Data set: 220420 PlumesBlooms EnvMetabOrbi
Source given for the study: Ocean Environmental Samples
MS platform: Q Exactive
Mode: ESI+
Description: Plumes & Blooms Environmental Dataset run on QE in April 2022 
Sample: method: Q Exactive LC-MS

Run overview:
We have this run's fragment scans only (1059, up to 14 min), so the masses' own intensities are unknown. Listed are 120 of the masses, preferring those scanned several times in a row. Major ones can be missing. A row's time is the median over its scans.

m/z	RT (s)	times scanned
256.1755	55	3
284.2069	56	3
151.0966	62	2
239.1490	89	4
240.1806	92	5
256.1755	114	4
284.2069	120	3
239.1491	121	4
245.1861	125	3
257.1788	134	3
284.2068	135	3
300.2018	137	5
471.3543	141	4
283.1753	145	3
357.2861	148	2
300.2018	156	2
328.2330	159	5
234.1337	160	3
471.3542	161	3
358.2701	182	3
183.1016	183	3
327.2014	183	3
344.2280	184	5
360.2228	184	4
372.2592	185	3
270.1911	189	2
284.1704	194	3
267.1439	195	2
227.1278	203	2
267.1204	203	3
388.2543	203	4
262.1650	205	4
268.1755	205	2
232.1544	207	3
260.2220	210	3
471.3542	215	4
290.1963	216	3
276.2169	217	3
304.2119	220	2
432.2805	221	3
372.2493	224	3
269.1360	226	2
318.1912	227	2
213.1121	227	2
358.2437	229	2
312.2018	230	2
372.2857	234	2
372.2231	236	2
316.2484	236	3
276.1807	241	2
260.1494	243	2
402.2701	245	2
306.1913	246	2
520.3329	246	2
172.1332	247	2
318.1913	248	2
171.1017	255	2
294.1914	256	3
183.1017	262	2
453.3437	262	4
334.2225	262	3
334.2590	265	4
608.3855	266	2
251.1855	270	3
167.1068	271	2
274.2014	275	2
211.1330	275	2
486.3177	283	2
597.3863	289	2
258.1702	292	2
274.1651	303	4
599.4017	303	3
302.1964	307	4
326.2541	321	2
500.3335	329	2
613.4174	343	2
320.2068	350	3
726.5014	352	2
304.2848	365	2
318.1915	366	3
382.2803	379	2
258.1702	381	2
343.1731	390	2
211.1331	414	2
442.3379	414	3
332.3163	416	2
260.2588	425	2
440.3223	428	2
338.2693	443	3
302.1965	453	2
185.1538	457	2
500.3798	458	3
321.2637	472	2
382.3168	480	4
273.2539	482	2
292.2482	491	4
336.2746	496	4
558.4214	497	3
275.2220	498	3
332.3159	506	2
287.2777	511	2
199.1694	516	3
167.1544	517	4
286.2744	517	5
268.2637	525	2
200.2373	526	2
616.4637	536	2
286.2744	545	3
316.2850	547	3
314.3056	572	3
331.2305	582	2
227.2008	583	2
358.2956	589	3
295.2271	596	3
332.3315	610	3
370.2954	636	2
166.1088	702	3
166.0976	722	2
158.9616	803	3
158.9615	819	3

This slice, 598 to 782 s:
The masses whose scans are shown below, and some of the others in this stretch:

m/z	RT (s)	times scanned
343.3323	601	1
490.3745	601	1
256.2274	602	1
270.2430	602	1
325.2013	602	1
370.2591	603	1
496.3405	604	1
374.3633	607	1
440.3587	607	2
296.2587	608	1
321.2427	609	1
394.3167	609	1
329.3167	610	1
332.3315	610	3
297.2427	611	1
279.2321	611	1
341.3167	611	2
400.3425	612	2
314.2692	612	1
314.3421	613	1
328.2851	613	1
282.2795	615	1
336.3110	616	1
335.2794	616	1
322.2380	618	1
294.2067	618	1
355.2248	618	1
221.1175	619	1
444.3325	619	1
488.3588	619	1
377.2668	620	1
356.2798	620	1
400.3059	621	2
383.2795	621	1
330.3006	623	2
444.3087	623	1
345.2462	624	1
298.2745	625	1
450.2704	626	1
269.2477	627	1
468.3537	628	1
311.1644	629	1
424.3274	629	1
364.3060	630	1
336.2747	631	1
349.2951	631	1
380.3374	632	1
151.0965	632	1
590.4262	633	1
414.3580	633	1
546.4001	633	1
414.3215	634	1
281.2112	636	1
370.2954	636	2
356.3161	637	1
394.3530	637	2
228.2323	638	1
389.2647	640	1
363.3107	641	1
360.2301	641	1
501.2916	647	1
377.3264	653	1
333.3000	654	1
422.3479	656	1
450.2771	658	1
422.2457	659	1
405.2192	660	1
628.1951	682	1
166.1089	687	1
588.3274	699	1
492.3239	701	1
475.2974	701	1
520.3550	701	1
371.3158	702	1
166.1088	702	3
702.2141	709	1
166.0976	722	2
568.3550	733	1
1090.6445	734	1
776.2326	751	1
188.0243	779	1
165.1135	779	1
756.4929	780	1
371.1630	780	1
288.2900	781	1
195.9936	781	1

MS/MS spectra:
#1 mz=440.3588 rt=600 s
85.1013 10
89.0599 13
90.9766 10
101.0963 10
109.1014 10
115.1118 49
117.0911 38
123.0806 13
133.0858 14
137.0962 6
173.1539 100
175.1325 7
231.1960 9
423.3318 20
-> Ion C22H50NO7+, likely [M+NH4]+ of C22H46O7; structure open. Estimated probability 0.96. Likely class: Organooxygen compounds.
Possible structures for C22H46O7 [M+NH4]+ (probability): CCCCOCC(C)OCC(C)OCC(C)OCC(C)OCC(C)OCC(C)O, p=24%; CCCCOC(C)COC(C)COC(C)COC(C)COC(C)COC(C)CO, p=7%; none of these, p=69%
Peak assignments: 85.1013: C6H13+; 89.0599: C4H9O2+; 101.0963: C6H13O+; 109.1014: C8H13+; 115.1118: C7H15O+; 117.0911: C6H13O2+; 123.0806: C8H11O+; 133.0858: C6H13O3+; 137.0962: C9H13O+; 173.1539: C10H21O2+; 175.1325: C9H19O3+; 231.1960: C13H27O3+; 423.3318: C22H47O7+ loss of NH3

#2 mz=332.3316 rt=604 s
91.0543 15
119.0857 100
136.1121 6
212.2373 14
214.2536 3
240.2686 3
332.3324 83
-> The ion is C23H42N+. Estimated probability 1.00. Likely class: Benzene and substituted derivatives.
Peak assignments: 91.0543: C7H7+; 119.0857: C9H11+; 136.1121: C9H14N+; 212.2373: C14H30N+; 332.3324: precursor

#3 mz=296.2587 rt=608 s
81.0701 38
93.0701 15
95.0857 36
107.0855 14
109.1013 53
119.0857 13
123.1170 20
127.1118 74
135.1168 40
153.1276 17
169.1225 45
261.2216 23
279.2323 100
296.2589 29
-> The ion is C18H34NO2+. Estimated probability 0.98.
Peak assignments: 81.0701: C6H9+; 93.0701: C7H9+; 95.0857: C7H11+; 107.0855: C8H11+; 109.1013: C8H13+; 119.0857: C9H11+; 123.1170: C9H15+; 127.1118: C8H15O+; 135.1168: C10H15+; 153.1276: C10H17O+; 169.1225: C10H17O2+; 261.2216: C18H29O+ loss of H2O + NH3; 279.2323: C18H31O2+ loss of NH3; 296.2589: precursor

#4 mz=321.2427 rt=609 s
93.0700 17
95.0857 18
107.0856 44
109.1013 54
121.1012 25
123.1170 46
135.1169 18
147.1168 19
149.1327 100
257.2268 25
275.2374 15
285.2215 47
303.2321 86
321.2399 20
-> The ion is C20H33O3+. Estimated probability 1.00. Likely class: Prenol lipids.
Peak assignments: 93.0700: C7H9+; 95.0857: C7H11+; 107.0856: C8H11+; 109.1013: C8H13+; 121.1012: C9H13+; 123.1170: C9H15+; 135.1169: C10H15+; 147.1168: C11H15+; 149.1327: C11H17+; 257.2268: C19H29+ loss of CH2O2 + H2O; 275.2374: C19H31O+ loss of CH2O2; 285.2215: C20H29O+ loss of 2 H2O; 303.2321: C20H31O2+ loss of H2O; 321.2399: precursor

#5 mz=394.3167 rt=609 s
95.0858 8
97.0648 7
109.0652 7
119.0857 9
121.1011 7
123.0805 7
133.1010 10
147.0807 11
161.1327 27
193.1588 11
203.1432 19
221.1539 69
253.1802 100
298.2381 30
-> Small ions: 161.1327 C12H17+, 133.1010 C10H13+, 123.0805 C8H11O+, 121.1011 C9H13+, 119.0857 C9H11+, 109.0652 C7H9O+, 97.0648 C6H9O+, 95.0858 C7H11+. Formula candidates: C20H44NO6+, score 0.17. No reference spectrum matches.

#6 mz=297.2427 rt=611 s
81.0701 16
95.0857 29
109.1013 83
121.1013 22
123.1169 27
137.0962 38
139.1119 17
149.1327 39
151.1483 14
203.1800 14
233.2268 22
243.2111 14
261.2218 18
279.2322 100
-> The ion is C18H33O3+. Estimated probability 1.00.
Peak assignments: 81.0701: C6H9+; 95.0857: C7H11+; 109.1013: C8H13+; 121.1013: C9H13+; 123.1169: C9H15+; 137.0962: C9H13O+; 139.1119: C9H15O+; 149.1327: C11H17+; 151.1483: C11H19+; 203.1800: C15H23+; 233.2268: C17H29+ loss of CH2O2 + H2O; 243.2111: C18H27+ loss of 3 H2O; 261.2218: C18H29O+ loss of 2 H2O; 279.2322: C18H31O2+ loss of H2O

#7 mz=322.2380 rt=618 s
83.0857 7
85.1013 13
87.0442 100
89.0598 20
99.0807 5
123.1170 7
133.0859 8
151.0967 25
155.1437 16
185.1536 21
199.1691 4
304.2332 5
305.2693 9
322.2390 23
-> Ion C19H32NO3+, likely [M+NH4]+ of C19H28O3; structure open. Estimated probability 0.92.
Peak assignments: 83.0857: C6H11+; 85.1013: C6H13+; 87.0442: C4H7O2+; 99.0807: C6H11O+; 123.1170: C9H15+; 155.1437: C10H19O+; 185.1536: C11H21O2+; 322.2390: precursor

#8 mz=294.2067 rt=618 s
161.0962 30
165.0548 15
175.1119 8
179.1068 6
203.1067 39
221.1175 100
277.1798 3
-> The ion is C17H28NO3+. Estimated probability 1.00. Likely class: Benzene and substituted derivatives.
Peak assignments: 161.0962: C11H13O+; 165.0548: C9H9O3+; 175.1119: C12H15O+; 179.1068: C11H15O2+; 221.1175: C13H17O3+ loss of C4H11N

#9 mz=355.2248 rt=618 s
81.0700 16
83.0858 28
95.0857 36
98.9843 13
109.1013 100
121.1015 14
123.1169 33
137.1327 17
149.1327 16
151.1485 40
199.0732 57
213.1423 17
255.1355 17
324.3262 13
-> Ion C16H36O6P+, likely [M+H]+ of C16H35O6P; structure open. Estimated probability 0.77.
Possible structures for C16H35O6P [M+H]+ (probability): CCCCOCCOP(=O)(OCCCC)OCCOCCCC (in silico), p=21%; none of these, p=79%
Peak assignments: 81.0700: C6H9+; 83.0858: C6H11+; 95.0857: C7H11+; 98.9843: H4O4P+; 109.1013: C8H13+; 121.1015: C9H13+; 123.1169: C9H15+; 137.1327: C10H17+; 149.1327: C11H17+; 151.1485: C11H19+; 199.0732: C6H16O5P+; 255.1355: C10H24O5P+

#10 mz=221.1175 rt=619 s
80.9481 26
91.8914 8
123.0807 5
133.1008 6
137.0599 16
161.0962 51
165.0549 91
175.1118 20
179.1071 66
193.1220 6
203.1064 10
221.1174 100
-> The ion is C13H17O3+. Estimated probability 1.00.
Peak assignments: 123.0807: C8H11O+ loss of C5H6O2; 133.1008: C10H13+ loss of C3H4O3; 137.0599: C8H9O2+ loss of C5H8O; 161.0962: C11H13O+ loss of C2H4O2; 165.0549: C9H9O3+ loss of C4H8; 175.1118: C12H15O+ loss of CH2O2; 179.1071: C11H15O2+ loss of C2H2O; 193.1220: C12H17O2+ loss of CO; 203.1064: C13H15O2+ loss of H2O; 221.1174: precursor

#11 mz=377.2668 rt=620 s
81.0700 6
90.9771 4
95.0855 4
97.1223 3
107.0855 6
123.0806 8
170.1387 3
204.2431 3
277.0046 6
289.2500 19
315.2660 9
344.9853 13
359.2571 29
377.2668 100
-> Ion C21H38NaO4+, likely [M+Na]+ of C21H38O4; structure open. This ion alone may not settle the call. Estimated probability 0.74.
Peak assignments: 81.0700: C6H9+; 95.0855: C7H11+; 107.0855: C8H11+; 123.0806: C8H11O+; 289.2500: C18H34NaO+ loss of C3H4O3; 315.2660: C20H36NaO+ loss of CH2O3; 359.2571: C21H36NaO3+ loss of H2O; 377.2668: precursor

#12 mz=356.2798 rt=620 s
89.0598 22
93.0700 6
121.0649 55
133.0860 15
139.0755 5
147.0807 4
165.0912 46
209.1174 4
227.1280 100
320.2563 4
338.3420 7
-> The ion is C20H38NO4+. Estimated probability 1.00. Likely class: Benzene and substituted derivatives.
Peak assignments: 93.0700: C7H9+; 121.0649: C8H9O+; 139.0755: C8H11O2+; 165.0912: C10H13O2+; 227.1280: C12H19O4+

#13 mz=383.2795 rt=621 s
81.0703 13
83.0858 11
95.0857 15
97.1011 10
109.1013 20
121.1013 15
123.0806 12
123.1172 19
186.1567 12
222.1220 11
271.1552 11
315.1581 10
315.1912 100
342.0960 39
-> Best ion formula, uncertain: C22H39O5+.

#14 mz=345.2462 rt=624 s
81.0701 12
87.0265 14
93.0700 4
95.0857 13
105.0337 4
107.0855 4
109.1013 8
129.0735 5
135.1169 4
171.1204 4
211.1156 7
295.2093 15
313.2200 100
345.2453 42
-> Losses from the precursor: CH4O to 313.2200. Formula candidates: C19H37O3S+, score 0.52. Under C19H37O3S+: fragment formulas: 313.2200 C18H33O2S+, 295.2093 C18H31OS+, 171.1204 C10H19S+, 129.0735 C7H13S+, 109.1013 C8H13+, 95.0857 C7H11+, 93.0700 C7H9+, 87.0265 C4H7S+, 81.0701 C6H9+. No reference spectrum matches.

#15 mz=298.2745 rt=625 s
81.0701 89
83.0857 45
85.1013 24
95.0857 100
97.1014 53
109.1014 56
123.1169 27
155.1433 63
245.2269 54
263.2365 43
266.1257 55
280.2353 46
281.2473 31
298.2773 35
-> The ion is C18H36NO2+. Estimated probability 1.00. Likely class: Fatty Acyls.
Possible structures for C18H35NO2 [M+H]+ (probability): CCCCCCCCCC(=O)CCCCCCCC(N)=O (in silico), p=17%; 8-(3-octyloxiran-2-yl)octanamide, CCCCCCCCC1OC1CCCCCCCC(N)=O, p=4%; none of these, p=79%
Peak assignments: 81.0701: C6H9+; 83.0857: C6H11+; 85.1013: C6H13+; 95.0857: C7H11+; 97.1014: C7H13+; 109.1014: C8H13+; 123.1169: C9H15+; 155.1433: C10H19O+; 245.2269: C18H29+ loss of 2 H2O + NH3; 263.2365: C18H31O+ loss of H2O + NH3; 281.2473: C18H33O2+ loss of NH3; 298.2773: precursor

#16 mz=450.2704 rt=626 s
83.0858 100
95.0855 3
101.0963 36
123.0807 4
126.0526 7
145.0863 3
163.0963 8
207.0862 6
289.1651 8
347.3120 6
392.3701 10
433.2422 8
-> Formula candidates: C21H40NO9+, score 0.88. Top candidate: [M+NH4]+ of C21H36O9. Under C21H40NO9+: assigned ions: 289.1651 C14H25O6+, 207.0862 C8H15O6+, 163.0963 C7H15O4+, 101.0963 C6H13O+, 83.0858 C6H11+. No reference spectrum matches.

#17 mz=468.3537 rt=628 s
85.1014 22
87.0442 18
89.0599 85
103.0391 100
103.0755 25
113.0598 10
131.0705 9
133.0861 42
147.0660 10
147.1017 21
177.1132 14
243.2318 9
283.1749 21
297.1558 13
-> Tentatively CCCCCCCCCCCOCCOCCOCCOCCOCCOCC(=O)O or a related isomer (C23H46O8, [M+NH4]+). Estimated probability 0.54.
Peak assignments: 85.1014: C6H13+; 87.0442: C4H7O2+; 89.0599: C4H9O2+; 103.0391: C4H7O3+; 103.0755: C5H11O2+; 113.0598: C6H9O2+; 131.0705: C6H11O3+; 133.0861: C6H13O3+; 147.0660: C6H11O4+; 147.1017: C7H15O3+; 177.1132: C8H17O4+; 243.2318: C15H31O2+; 283.1749: C12H27O7+; 297.1558: C12H25O8+

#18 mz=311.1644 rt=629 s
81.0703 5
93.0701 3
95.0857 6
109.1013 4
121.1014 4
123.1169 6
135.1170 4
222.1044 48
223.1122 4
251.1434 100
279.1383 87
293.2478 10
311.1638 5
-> The ion is C20H23O3+. Estimated probability 0.99.
Peak assignments: 81.0703: C6H9+; 95.0857: C7H11+; 123.1169: C9H15+; 135.1170: C10H15+; 222.1044: C16H14O+•; 223.1122: C16H15O+ loss of C4H8O2; 251.1434: C18H19O+ loss of C2H4O2; 279.1383: C19H19O2+ loss of CH4O; 311.1638: precursor

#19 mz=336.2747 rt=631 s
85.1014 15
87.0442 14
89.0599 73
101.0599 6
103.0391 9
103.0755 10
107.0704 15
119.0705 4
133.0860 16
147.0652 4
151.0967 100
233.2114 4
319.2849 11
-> Ion C17H38NO5+, likely [M+NH4]+ of C17H34O5; structure open. Estimated probability 0.88.
Possible structures for C17H34O5 [M+NH4]+ (probability): 2-[2-(2-undecoxyethoxy)ethoxy]acetic acid, CCCCCCCCCCCOCCOCCOCC(=O)O, p=25%; none of these, p=75%
Peak assignments: 85.1014: C6H13+; 87.0442: C4H7O2+; 101.0599: C5H9O2+; 103.0391: C4H7O3+; 103.0755: C5H11O2+; 107.0704: C4H11O3+; 151.0967: C6H15O4+; 233.2114: C13H29O3+

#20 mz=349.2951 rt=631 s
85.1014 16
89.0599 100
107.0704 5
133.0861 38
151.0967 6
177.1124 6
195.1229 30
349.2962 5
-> The ion is C19H41O5+. Estimated probability 1.00. Likely class: Organooxygen compounds.
Peak assignments: 85.1014: C6H13+; 107.0704: C4H11O3+; 151.0967: C6H15O4+; 195.1229: C8H19O5+; 349.2962: precursor

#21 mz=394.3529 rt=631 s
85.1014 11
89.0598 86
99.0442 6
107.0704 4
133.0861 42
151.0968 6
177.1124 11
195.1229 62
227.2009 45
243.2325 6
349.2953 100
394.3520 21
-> Ion C21H48NO5+, likely [M+NH4]+ of C21H44O5; structure open. Estimated probability 0.96. Likely class: Organooxygen compounds.
Possible structures for C21H44O5 [M+NH4]+ (probability): 2-[2-[2-(2-tridecoxyethoxy)ethoxy]ethoxy]ethanol, CCCCCCCCCCCCCOCCOCCOCCOCCO, p=49%; none of these, p=51%
Peak assignments: 85.1014: C6H13+; 99.0442: C5H7O2+; 107.0704: C4H11O3+; 151.0968: C6H15O4+; 195.1229: C8H19O5+; 349.2953: C19H41O5+ loss of C2H7N; 394.3520: precursor

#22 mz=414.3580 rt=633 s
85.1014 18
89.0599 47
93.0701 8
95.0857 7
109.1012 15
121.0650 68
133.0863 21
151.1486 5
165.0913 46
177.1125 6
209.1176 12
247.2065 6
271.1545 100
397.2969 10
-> Ion C24H48NO4+, likely [M+NH4]+ of C24H44O4; structure open. This scan alone may not settle the call. Estimated probability 0.91.
Peak assignments: 85.1014: C6H13+; 93.0701: C7H9+; 95.0857: C7H11+; 109.1012: C8H13+; 121.0650: C8H9O+; 151.1486: C11H19+; 165.0913: C10H13O2+; 209.1176: C12H17O3+

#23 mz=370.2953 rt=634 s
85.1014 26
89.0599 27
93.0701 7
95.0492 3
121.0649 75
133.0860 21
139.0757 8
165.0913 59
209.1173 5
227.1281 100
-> Ion C21H40NO4+, likely [M+NH4]+ of C21H36O4; structure open. Estimated probability 0.99. Likely class: Phenol ethers.
Possible structures for C21H36O4 [M+NH4]+ (probability): CCCCCCC(C)(C)c1ccc(OCCOCCOCCO)cc1, p=29%; none of these, p=71%
Peak assignments: 85.1014: C6H13+; 93.0701: C7H9+; 121.0649: C8H9O+; 139.0757: C8H11O2+; 165.0913: C10H13O2+; 227.1281: C12H19O4+

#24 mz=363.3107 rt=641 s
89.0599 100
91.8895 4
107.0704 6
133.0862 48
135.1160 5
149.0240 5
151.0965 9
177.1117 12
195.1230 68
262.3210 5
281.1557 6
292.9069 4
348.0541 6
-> Ion C20H43O5+, likely [M+H]+ of C20H42O5; structure open. Estimated probability 0.97. Likely class: Organooxygen compounds.
Peak assignments: 107.0704: C4H11O3+; 135.1160: C10H15+; 151.0965: C6H15O4+; 195.1230: C8H19O5+

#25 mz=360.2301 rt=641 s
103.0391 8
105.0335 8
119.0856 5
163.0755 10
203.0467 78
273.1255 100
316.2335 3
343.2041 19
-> Best ion formula, uncertain: C18H35NO4P+. Estimated probability 0.68. Likely class: Organic phosphoric acids and derivatives.
Possible structures for C18H31O4P [M+NH4]+ (probability): CCC(C)(C)c1ccc(OP(=O)(OC)OC)c(C(C)(C)CC)c1 (in silico), p=18%; none of these, p=82%
Peak assignments: 105.0335: C7H5O+; 119.0856: C9H11+; 203.0467: C8H12O4P+; 273.1255: C13H22O4P+ loss of C5H13N; 343.2041: C18H32O4P+ loss of NH3

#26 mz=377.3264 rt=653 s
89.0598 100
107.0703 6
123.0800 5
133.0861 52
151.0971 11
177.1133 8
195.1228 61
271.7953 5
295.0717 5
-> Ion C21H45O5+, likely [M+H]+ of C21H44O5; structure open. Estimated probability 0.97. Likely class: Organooxygen compounds.
Possible structures for C21H44O5 [M+H]+ (probability): 2-[2-[2-(2-tridecoxyethoxy)ethoxy]ethoxy]ethanol, CCCCCCCCCCCCCOCCOCCOCCOCCO, p=46%; 2-[2-[2-[2-(11-methyldodecoxy)ethoxy]ethoxy]ethoxy]ethanol, CC(C)CCCCCCCCCCOCCOCCOCCOCCO, p=3%; none of these, p=51%
Peak assignments: 107.0703: C4H11O3+; 123.0800: C8H11O+; 151.0971: C6H15O4+; 195.1228: C8H19O5+

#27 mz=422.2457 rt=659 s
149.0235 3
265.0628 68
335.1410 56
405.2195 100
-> Best ion formula, uncertain: C23H37NO4P+. This ion alone may not settle the call. Estimated probability 0.78.
Peak assignments: 265.0628: C13H14O4P+; 335.1410: C18H24O4P+ loss of C5H13N; 405.2195: C23H34O4P+ loss of NH3

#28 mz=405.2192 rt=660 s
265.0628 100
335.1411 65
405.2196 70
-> Ion C23H34O4P+, likely [M+H]+ of C23H33O4P; structure open. Estimated probability 0.80. Likely class: Organic phosphoric acids and derivatives.
Possible structures for C23H33O4P [M+H]+ (probability): CCC(C)(C)c1ccc(OP(=O)(OC)Oc2ccc(C(C)(C)CC)cc2)cc1 (in silico), p=18%; none of these, p=82%
Peak assignments: 265.0628: C13H14O4P+; 335.1411: C18H24O4P+ loss of C5H10; 405.2196: precursor

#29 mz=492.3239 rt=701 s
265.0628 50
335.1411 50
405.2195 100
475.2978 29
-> Best ion formula, uncertain: C28H47NO4P+. This ion alone may not settle the call. Estimated probability 0.81.
Peak assignments: 265.0628: C13H14O4P+; 335.1411: C18H24O4P+; 405.2195: C23H34O4P+ loss of C5H13N; 475.2978: C28H44O4P+ loss of NH3

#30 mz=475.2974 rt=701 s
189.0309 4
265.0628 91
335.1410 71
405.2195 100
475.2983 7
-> Best ion formula, uncertain: C28H44O4P+. Estimated probability 0.85. Likely class: Organic phosphoric acids and derivatives.
Peak assignments: 265.0628: C13H14O4P+; 335.1410: C18H24O4P+; 405.2195: C23H34O4P+ loss of C5H10; 475.2983: precursor

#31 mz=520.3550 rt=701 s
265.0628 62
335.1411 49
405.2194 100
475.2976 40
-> Losses from the precursor: C2H7N to 475.2976. Formula candidates: C30H51NO4P+, score 0.31. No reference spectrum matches.

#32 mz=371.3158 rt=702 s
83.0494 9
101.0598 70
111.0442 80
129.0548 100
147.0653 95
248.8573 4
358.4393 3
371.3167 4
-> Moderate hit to Di(2-ethylhexyl) adipate, C(C)CCC(CC)COC(=O)CCCCC(=O)OCC(CC)CCCC; C22H42O4 as [M+H]+. The formula is firmer than the structure. (Lipids and lipid-like molecules / Fatty Acyls).
Peak assignments: 83.0494: C5H7O+; 101.0598: C5H9O2+; 111.0442: C6H7O2+; 129.0548: C6H9O3+; 147.0653: C6H11O4+; 371.3167: precursor

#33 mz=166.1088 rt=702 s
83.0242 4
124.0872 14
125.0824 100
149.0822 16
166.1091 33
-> The ion is C7H12N5+. Estimated probability 1.00.
Peak assignments: 124.0872: C6H10N3+ loss of CH2N2; 125.0824: C5H9N4+ loss of C2H3N; 149.0822: C7H9N4+ loss of NH3; 166.1091: precursor

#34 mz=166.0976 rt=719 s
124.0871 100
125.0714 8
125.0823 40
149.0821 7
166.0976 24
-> Ion C8H12N3O+, likely [M+H]+ of C8H11N3O; structure open. Estimated probability 0.99. Likely class: Organonitrogen compounds.
Possible structures for C8H11N3O [M+H]+ (probability): N-(2,5-dimethylpyrimidin-4-yl)acetamide, CC(=O)Nc1nc(C)ncc1C (in silico), p=8%; N-(2,6-dimethylpyrimidin-4-yl)acetamide, CC(=O)Nc1cc(C)nc(C)n1 (in silico), p=6%; N-(4,6-dimethylpyrimidin-2-yl)acetamide, CC(=O)Nc1nc(C)cc(C)n1, p=6%; none of these, p=80%
Peak assignments: 124.0871: C6H10N3+ loss of C2H2O; 125.0714: C6H9N2O+ loss of C2H3N; 166.0976: precursor

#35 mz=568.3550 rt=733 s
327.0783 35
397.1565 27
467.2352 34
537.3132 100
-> Losses from the precursor: CH5N to 537.3132. Formula candidates: C34H51NO4P+, score 0.41. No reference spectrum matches.

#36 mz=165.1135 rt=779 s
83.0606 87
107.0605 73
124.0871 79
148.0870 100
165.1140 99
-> The ion is C8H13N4+. Estimated probability 1.00.
Peak assignments: 83.0606: C4H7N2+ loss of C4H6N2; 107.0605: C6H7N2+ loss of C2H6N2; 124.0871: C6H10N3+ loss of C2H3N; 148.0870: C8H10N3+ loss of NH3; 165.1140: precursor

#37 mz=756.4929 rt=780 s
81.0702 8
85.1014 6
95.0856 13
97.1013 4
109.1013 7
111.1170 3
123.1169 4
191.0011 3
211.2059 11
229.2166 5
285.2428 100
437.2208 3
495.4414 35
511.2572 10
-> Fragments are those of a sulfoquinovosyldiacylglycerol. Mass fits SQDG 14:0_14:0, C37H70O12S, as [M+NH4]+.
Peak assignments: 81.0702: C6H9+; 85.1014: C6H13+; 95.0856: C7H11+; 97.1013: C7H13+; 109.1013: C8H13+; 123.1169: C9H15+; 211.2059: C14H27O+; 229.2166: C14H29O2+; 285.2428: C17H33O3+; 495.4414: C31H59O4+; 511.2572: C23H43O10S+

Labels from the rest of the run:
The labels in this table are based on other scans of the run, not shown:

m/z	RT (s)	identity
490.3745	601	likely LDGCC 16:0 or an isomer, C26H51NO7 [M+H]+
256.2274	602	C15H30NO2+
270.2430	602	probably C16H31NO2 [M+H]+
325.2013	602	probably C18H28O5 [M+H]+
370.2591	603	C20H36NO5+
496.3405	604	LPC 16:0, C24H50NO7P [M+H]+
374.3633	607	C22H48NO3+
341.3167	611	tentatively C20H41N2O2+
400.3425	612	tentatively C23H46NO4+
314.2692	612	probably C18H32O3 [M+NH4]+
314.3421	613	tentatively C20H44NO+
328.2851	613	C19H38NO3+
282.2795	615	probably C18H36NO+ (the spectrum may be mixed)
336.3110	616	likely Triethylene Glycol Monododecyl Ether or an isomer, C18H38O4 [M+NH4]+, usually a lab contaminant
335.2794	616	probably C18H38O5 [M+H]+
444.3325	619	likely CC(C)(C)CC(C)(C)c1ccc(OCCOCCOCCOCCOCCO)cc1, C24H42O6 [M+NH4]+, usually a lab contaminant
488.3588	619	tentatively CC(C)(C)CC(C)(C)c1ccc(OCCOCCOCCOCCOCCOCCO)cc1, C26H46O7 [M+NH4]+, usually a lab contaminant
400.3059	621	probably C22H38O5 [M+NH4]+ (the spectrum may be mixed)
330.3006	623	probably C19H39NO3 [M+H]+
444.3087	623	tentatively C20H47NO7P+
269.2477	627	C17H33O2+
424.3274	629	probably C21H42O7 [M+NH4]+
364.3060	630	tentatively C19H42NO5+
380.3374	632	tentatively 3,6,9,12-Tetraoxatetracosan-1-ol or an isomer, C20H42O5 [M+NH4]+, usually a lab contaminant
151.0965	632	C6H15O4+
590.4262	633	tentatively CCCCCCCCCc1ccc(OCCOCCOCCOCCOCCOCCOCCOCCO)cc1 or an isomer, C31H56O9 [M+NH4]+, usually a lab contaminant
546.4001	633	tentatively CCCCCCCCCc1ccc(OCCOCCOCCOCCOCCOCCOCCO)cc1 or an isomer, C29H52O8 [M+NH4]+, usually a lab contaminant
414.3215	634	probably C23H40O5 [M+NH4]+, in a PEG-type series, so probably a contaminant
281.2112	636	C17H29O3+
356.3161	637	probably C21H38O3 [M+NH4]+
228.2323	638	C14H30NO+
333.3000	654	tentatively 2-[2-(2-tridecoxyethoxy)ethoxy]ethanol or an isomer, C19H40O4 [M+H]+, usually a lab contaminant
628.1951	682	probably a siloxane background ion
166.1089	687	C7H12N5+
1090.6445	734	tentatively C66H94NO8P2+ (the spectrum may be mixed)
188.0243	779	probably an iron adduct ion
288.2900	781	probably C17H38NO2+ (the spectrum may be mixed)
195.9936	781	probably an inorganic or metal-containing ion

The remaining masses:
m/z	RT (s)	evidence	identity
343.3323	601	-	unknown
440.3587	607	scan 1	probably C22H46O7 [M+NH4]+
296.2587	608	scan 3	C18H34NO2+
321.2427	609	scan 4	C20H33O3+
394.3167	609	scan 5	unknown
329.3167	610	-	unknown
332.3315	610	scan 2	C23H42N+
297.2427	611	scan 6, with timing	probably [M+H]+ of the molecule that gives 314.2692 (C18H32O3)
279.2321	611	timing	probably [M+H-H2O]+ of the molecule that gives 314.2692 (C18H32O3)
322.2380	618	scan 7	probably C19H28O3 [M+NH4]+
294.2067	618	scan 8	C17H28NO3+
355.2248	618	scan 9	probably C16H35O6P [M+H]+
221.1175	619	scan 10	C13H17O3+
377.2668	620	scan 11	probably C21H38O4 [M+Na]+
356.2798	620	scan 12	C20H38NO4+
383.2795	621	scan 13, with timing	probably [M+H]+ of the molecule that gives 400.3059 (C22H38O5)
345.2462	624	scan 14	unknown
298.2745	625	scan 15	C18H36NO2+
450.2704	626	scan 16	unknown
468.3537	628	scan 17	tentatively CCCCCCCCCCCOCCOCCOCCOCCOCCOCC(=O)O or an isomer, C23H46O8 [M+NH4]+, usually a lab contaminant
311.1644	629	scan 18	C20H23O3+
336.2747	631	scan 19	probably C17H34O5 [M+NH4]+
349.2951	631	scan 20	C19H41O5+
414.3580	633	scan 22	probably C24H44O4 [M+NH4]+
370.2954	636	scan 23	probably C21H36O4 [M+NH4]+, in a PEG-type series, so probably a contaminant
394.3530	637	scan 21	probably C21H44O5 [M+NH4]+
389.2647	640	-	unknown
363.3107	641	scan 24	probably C20H42O5 [M+H]+
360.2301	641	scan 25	tentatively C18H35NO4P+
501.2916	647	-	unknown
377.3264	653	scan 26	probably C21H44O5 [M+H]+
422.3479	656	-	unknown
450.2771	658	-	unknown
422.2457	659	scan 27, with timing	probably [M+NH4]+ of the molecule that gives 405.2192 (C23H33O4P)
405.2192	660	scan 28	probably C23H33O4P [M+H]+
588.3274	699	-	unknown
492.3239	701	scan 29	tentatively C28H47NO4P+
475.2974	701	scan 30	tentatively C28H44O4P+
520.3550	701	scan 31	unknown
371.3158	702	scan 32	tentatively Di(2-ethylhexyl) adipate or an isomer, C22H42O4 [M+H]+, usually a lab contaminant
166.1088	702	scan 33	C7H12N5+
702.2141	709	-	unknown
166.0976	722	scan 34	probably C8H11N3O [M+H]+
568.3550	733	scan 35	unknown
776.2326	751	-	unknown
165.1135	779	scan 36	C8H13N4+
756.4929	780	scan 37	SQDG 14:0_14:0, C37H70O12S [M+NH4]+
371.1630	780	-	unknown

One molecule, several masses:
- At 612 s, 3 masses probably come from one molecule, C18H32O3: 314.2692 [M+NH4]+, 297.2427 [M+H]+ and 279.2321 [M+H-H2O]+.
- At 621 s, 2 masses probably come from one molecule, C22H38O5: 400.3059 [M+NH4]+ and 383.2795 [M+H]+.
- At 660 s, 2 masses probably come from one molecule, C23H33O4P: 405.2192 [M+H]+ and 422.2457 [M+NH4]+.